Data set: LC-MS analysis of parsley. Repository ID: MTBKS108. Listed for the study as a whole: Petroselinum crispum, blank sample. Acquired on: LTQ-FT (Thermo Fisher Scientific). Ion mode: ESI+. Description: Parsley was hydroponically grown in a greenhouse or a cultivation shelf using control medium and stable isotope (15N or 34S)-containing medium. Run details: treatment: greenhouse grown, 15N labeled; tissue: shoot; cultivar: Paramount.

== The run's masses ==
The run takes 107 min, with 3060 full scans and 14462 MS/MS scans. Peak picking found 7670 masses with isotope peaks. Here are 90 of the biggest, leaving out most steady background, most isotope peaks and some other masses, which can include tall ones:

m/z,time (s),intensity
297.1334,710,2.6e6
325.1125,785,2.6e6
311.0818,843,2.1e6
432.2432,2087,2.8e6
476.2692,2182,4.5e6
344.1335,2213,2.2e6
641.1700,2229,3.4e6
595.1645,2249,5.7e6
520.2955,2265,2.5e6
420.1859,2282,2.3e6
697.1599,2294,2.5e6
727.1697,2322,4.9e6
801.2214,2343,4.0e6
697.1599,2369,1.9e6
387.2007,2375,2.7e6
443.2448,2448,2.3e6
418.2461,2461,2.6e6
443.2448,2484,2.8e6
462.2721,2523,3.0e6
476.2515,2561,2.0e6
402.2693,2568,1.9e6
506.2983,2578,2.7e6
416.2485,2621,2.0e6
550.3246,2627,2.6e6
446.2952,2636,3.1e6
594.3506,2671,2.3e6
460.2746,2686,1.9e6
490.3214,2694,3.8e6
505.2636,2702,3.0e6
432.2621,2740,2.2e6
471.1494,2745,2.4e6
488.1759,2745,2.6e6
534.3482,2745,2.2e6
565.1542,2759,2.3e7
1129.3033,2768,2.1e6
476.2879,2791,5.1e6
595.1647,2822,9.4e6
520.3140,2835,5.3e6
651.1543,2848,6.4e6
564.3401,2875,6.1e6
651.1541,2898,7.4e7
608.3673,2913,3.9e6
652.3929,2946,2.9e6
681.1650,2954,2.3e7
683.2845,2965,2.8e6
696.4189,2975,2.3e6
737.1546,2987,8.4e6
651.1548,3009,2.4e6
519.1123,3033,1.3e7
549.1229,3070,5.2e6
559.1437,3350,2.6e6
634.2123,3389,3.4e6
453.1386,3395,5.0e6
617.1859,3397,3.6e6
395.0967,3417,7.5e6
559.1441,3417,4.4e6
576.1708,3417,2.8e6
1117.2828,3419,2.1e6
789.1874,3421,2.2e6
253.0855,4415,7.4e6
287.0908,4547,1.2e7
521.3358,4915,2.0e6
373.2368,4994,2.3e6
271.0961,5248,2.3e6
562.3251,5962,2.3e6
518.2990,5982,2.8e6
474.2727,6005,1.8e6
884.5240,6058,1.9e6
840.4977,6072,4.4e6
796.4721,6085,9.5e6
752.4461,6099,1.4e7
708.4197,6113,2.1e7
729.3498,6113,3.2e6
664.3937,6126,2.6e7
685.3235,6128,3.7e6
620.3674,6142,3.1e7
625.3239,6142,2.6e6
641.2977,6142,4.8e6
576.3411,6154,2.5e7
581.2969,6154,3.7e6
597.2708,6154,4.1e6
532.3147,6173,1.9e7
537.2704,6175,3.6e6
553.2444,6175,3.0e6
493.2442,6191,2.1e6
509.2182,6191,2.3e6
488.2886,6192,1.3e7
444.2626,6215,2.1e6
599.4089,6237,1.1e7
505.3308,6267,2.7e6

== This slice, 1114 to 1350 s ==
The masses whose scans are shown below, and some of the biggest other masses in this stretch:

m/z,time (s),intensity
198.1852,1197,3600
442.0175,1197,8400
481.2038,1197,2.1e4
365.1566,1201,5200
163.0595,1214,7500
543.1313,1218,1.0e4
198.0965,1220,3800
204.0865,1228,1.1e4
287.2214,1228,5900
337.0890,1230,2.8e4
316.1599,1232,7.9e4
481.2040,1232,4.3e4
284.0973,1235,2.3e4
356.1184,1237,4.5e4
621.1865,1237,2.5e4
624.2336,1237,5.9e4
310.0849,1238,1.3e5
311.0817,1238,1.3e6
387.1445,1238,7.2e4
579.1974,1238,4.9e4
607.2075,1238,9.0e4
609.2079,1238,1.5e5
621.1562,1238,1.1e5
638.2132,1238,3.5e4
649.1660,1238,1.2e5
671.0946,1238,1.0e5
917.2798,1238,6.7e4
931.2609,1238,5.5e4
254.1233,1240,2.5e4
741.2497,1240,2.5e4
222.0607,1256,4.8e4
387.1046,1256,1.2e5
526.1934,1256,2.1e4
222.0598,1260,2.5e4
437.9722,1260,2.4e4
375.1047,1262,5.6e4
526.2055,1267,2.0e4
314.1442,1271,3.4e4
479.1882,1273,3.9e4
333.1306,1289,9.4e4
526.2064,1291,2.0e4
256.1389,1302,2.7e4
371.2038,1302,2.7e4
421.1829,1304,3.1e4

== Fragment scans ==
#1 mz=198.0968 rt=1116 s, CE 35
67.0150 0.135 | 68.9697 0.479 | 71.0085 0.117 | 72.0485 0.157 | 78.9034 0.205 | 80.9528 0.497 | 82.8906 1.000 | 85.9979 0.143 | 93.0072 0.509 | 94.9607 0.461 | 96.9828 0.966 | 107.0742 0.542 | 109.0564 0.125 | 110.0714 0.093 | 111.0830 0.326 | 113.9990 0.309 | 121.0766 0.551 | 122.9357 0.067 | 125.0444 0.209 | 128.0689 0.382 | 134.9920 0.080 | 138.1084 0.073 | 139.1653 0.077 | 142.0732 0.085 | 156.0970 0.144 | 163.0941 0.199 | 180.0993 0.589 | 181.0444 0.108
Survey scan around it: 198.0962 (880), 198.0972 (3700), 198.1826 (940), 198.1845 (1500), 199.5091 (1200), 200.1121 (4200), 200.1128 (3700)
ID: Formula: undetermined. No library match.

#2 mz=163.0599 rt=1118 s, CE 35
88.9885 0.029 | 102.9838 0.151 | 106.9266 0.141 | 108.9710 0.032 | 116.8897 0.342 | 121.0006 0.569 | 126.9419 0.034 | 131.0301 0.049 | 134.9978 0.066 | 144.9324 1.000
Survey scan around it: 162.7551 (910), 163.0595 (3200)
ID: Ion formula C6H11O5+; adduct and structure open. A better scan would help confirm this. Some main peaks are unassigned, so the spectrum may be mixed.

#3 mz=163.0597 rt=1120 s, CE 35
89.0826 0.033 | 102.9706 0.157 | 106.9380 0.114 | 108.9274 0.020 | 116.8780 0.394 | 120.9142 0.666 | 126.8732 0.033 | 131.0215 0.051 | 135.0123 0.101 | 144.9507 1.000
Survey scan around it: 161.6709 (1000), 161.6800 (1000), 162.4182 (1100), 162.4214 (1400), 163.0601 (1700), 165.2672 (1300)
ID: Ion formula C6H11O5+; adduct and structure open. A better scan would help confirm this. Some main peaks are unassigned, so the spectrum may be mixed. The spectrum may be mixed.

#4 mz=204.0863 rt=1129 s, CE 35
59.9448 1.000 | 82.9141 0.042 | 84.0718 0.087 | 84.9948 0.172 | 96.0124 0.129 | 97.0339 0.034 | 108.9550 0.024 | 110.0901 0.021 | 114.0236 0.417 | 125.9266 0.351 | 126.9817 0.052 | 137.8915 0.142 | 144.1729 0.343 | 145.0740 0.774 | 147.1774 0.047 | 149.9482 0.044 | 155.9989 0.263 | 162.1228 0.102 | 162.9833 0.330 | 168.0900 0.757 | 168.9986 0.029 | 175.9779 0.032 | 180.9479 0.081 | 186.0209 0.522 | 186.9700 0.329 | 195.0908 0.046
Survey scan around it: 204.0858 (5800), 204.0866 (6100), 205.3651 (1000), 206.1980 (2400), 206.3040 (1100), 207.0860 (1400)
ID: Tentative composition C8H14NO5+. This ion alone may not settle the call. Some main peaks are unassigned, so the spectrum may be mixed.

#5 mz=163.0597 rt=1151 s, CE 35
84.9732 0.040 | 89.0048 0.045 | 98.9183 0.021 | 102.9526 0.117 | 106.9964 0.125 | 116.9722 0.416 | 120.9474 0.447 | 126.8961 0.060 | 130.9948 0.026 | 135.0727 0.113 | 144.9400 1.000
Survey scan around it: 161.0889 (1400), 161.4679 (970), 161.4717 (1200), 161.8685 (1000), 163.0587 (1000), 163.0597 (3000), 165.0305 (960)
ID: Tentative composition C6H11O5+. A better scan would help confirm this. Some main peaks are unassigned, so the spectrum may be mixed.

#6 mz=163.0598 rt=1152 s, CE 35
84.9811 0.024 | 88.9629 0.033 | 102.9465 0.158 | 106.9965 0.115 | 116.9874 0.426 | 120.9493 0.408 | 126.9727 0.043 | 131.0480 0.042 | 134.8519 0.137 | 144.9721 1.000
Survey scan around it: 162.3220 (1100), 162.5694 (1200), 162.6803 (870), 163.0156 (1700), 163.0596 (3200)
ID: Tentative composition C6H11O5+. A better scan would help confirm this. Some main peaks are unassigned, so the spectrum may be mixed. The spectrum may be mixed.

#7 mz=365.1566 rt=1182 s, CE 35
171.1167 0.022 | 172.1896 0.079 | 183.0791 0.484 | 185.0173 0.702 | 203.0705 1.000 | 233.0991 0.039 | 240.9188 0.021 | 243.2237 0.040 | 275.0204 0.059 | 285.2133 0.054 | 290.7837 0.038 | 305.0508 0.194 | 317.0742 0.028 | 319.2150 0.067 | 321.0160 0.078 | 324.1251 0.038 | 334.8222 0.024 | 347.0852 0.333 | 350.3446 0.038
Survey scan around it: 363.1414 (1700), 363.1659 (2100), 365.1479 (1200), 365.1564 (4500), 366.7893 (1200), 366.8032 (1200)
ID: Formula: undetermined. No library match.

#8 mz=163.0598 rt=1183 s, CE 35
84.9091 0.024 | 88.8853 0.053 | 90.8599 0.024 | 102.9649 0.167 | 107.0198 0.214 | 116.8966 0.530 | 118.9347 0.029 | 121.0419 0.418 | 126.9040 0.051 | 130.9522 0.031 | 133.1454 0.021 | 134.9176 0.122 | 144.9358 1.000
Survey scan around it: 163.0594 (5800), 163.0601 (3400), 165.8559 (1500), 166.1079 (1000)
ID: Tentative composition C6H11O5+. This ion alone may not settle the call. Some main peaks are unassigned, so the spectrum may be mixed.

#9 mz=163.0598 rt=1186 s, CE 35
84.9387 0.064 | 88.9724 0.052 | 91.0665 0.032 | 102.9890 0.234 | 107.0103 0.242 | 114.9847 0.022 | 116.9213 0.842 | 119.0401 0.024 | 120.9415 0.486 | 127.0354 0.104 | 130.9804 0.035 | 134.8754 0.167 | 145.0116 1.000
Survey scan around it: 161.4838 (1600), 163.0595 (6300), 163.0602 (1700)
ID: Tentative composition C6H11O5+. A better scan would help confirm this. Some main peaks are unassigned, so the spectrum may be mixed.

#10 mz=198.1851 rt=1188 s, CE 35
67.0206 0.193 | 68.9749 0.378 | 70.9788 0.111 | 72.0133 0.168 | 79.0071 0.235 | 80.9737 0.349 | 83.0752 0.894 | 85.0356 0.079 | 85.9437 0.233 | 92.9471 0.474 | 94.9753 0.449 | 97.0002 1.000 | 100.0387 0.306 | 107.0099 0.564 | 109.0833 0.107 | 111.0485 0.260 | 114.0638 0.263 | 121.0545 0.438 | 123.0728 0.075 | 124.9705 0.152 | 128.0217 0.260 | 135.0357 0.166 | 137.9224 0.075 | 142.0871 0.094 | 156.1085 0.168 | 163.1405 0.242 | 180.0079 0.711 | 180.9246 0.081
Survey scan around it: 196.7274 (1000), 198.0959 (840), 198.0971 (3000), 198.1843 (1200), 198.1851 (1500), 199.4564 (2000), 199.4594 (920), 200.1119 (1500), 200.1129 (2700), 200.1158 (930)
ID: Tentative composition C12H24NO+. Some main peaks are unassigned, so the spectrum may be mixed. The spectrum may be mixed.

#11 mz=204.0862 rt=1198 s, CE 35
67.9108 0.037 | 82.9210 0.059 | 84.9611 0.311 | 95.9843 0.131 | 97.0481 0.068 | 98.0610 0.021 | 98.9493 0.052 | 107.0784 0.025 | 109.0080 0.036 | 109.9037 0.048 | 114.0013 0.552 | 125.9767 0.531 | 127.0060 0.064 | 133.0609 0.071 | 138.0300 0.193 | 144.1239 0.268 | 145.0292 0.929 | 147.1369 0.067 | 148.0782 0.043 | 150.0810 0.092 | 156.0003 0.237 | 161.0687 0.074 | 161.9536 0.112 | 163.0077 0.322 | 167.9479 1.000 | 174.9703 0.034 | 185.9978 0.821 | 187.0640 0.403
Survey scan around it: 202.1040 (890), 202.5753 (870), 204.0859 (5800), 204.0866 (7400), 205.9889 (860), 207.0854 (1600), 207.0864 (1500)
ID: Formula: undetermined. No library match.

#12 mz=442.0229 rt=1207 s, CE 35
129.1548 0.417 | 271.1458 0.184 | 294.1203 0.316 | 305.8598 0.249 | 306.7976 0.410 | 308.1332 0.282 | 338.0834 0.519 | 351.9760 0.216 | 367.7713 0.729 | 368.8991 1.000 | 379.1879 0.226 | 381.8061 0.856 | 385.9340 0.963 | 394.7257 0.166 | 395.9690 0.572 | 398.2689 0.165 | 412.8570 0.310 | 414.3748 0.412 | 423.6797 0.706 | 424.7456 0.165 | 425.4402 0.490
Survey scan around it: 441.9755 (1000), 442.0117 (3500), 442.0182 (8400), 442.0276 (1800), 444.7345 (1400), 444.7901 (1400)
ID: Reads as inorganic or metal-containing ion.

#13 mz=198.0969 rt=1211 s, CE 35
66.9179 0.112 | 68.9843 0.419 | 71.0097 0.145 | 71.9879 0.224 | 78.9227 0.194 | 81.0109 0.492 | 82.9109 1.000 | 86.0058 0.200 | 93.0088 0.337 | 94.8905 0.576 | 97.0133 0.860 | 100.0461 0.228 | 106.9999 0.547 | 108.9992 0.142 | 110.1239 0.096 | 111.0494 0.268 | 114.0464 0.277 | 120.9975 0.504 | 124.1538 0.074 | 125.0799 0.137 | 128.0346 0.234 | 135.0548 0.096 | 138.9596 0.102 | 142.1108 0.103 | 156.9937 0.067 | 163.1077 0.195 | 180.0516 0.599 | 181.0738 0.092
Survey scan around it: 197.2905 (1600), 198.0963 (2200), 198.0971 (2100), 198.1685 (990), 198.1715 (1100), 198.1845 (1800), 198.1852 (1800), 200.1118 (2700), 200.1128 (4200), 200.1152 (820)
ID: Formula: undetermined. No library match. The spectrum may be mixed.

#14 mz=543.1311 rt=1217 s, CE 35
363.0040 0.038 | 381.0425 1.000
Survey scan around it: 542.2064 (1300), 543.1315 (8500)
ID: Candidate ion formulas, none certain: C16H32O18P+, score 0.83; C18H32KO16+, score 0.16. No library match.

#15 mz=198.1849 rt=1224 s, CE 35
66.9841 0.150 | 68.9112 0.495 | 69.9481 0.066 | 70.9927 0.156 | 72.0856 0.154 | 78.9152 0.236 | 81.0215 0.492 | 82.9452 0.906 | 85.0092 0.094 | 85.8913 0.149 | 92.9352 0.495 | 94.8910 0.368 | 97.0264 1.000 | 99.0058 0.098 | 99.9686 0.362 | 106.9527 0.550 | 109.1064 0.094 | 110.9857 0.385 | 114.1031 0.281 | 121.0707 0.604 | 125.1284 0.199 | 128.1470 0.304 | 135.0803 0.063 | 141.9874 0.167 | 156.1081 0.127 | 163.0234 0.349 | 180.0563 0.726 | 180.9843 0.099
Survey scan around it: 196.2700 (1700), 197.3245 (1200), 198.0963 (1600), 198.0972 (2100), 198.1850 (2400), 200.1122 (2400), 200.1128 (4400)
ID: Tentative composition C12H24NO+. Some main peaks are unassigned, so the spectrum may be mixed. The spectrum may be mixed.

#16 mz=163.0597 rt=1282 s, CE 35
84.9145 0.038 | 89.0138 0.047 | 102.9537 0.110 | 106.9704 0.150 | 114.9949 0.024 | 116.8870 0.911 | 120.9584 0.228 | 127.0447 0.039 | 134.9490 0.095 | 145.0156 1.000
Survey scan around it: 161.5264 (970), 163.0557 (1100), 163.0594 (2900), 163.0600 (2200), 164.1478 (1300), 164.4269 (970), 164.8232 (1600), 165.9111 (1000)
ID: Tentative composition C6H11O5+. A better scan would help confirm this. Some main peaks are unassigned, so the spectrum may be mixed. The spectrum may be mixed.

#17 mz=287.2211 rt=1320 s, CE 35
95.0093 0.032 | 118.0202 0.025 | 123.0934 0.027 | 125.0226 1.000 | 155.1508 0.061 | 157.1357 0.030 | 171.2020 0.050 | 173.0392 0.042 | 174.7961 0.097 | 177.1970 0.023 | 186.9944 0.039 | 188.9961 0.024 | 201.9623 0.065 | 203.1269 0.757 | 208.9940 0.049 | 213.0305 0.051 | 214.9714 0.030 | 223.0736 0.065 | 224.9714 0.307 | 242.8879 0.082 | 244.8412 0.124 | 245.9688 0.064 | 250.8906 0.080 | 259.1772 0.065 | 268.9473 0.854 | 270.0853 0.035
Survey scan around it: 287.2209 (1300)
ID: Tentative composition C16H31O4+.

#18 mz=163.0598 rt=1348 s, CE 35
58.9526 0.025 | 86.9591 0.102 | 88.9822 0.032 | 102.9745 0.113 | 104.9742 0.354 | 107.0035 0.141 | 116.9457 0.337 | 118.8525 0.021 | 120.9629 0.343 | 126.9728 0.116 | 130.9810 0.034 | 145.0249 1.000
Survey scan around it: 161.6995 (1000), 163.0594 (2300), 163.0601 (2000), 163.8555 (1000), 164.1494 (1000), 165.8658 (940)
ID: Tentative composition C6H11O5+. This ion alone may not settle the call. Some main peaks are unassigned, so the spectrum may be mixed. The spectrum may be mixed.

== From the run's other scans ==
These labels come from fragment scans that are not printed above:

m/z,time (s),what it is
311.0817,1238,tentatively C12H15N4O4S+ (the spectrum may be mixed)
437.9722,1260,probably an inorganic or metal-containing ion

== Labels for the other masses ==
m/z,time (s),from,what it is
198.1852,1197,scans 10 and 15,tentatively C12H24NO+ (the spectrum may be mixed)
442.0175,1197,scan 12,probably an inorganic or metal-containing ion
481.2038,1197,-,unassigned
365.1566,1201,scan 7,unassigned
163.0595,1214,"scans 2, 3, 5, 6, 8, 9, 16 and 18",probably C6H11O5+ (the spectrum may be mixed)
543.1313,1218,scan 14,unassigned
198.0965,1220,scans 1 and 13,unassigned
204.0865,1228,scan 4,tentatively C8H14NO5+ (the spectrum may be mixed)
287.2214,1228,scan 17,tentatively C16H31O4+
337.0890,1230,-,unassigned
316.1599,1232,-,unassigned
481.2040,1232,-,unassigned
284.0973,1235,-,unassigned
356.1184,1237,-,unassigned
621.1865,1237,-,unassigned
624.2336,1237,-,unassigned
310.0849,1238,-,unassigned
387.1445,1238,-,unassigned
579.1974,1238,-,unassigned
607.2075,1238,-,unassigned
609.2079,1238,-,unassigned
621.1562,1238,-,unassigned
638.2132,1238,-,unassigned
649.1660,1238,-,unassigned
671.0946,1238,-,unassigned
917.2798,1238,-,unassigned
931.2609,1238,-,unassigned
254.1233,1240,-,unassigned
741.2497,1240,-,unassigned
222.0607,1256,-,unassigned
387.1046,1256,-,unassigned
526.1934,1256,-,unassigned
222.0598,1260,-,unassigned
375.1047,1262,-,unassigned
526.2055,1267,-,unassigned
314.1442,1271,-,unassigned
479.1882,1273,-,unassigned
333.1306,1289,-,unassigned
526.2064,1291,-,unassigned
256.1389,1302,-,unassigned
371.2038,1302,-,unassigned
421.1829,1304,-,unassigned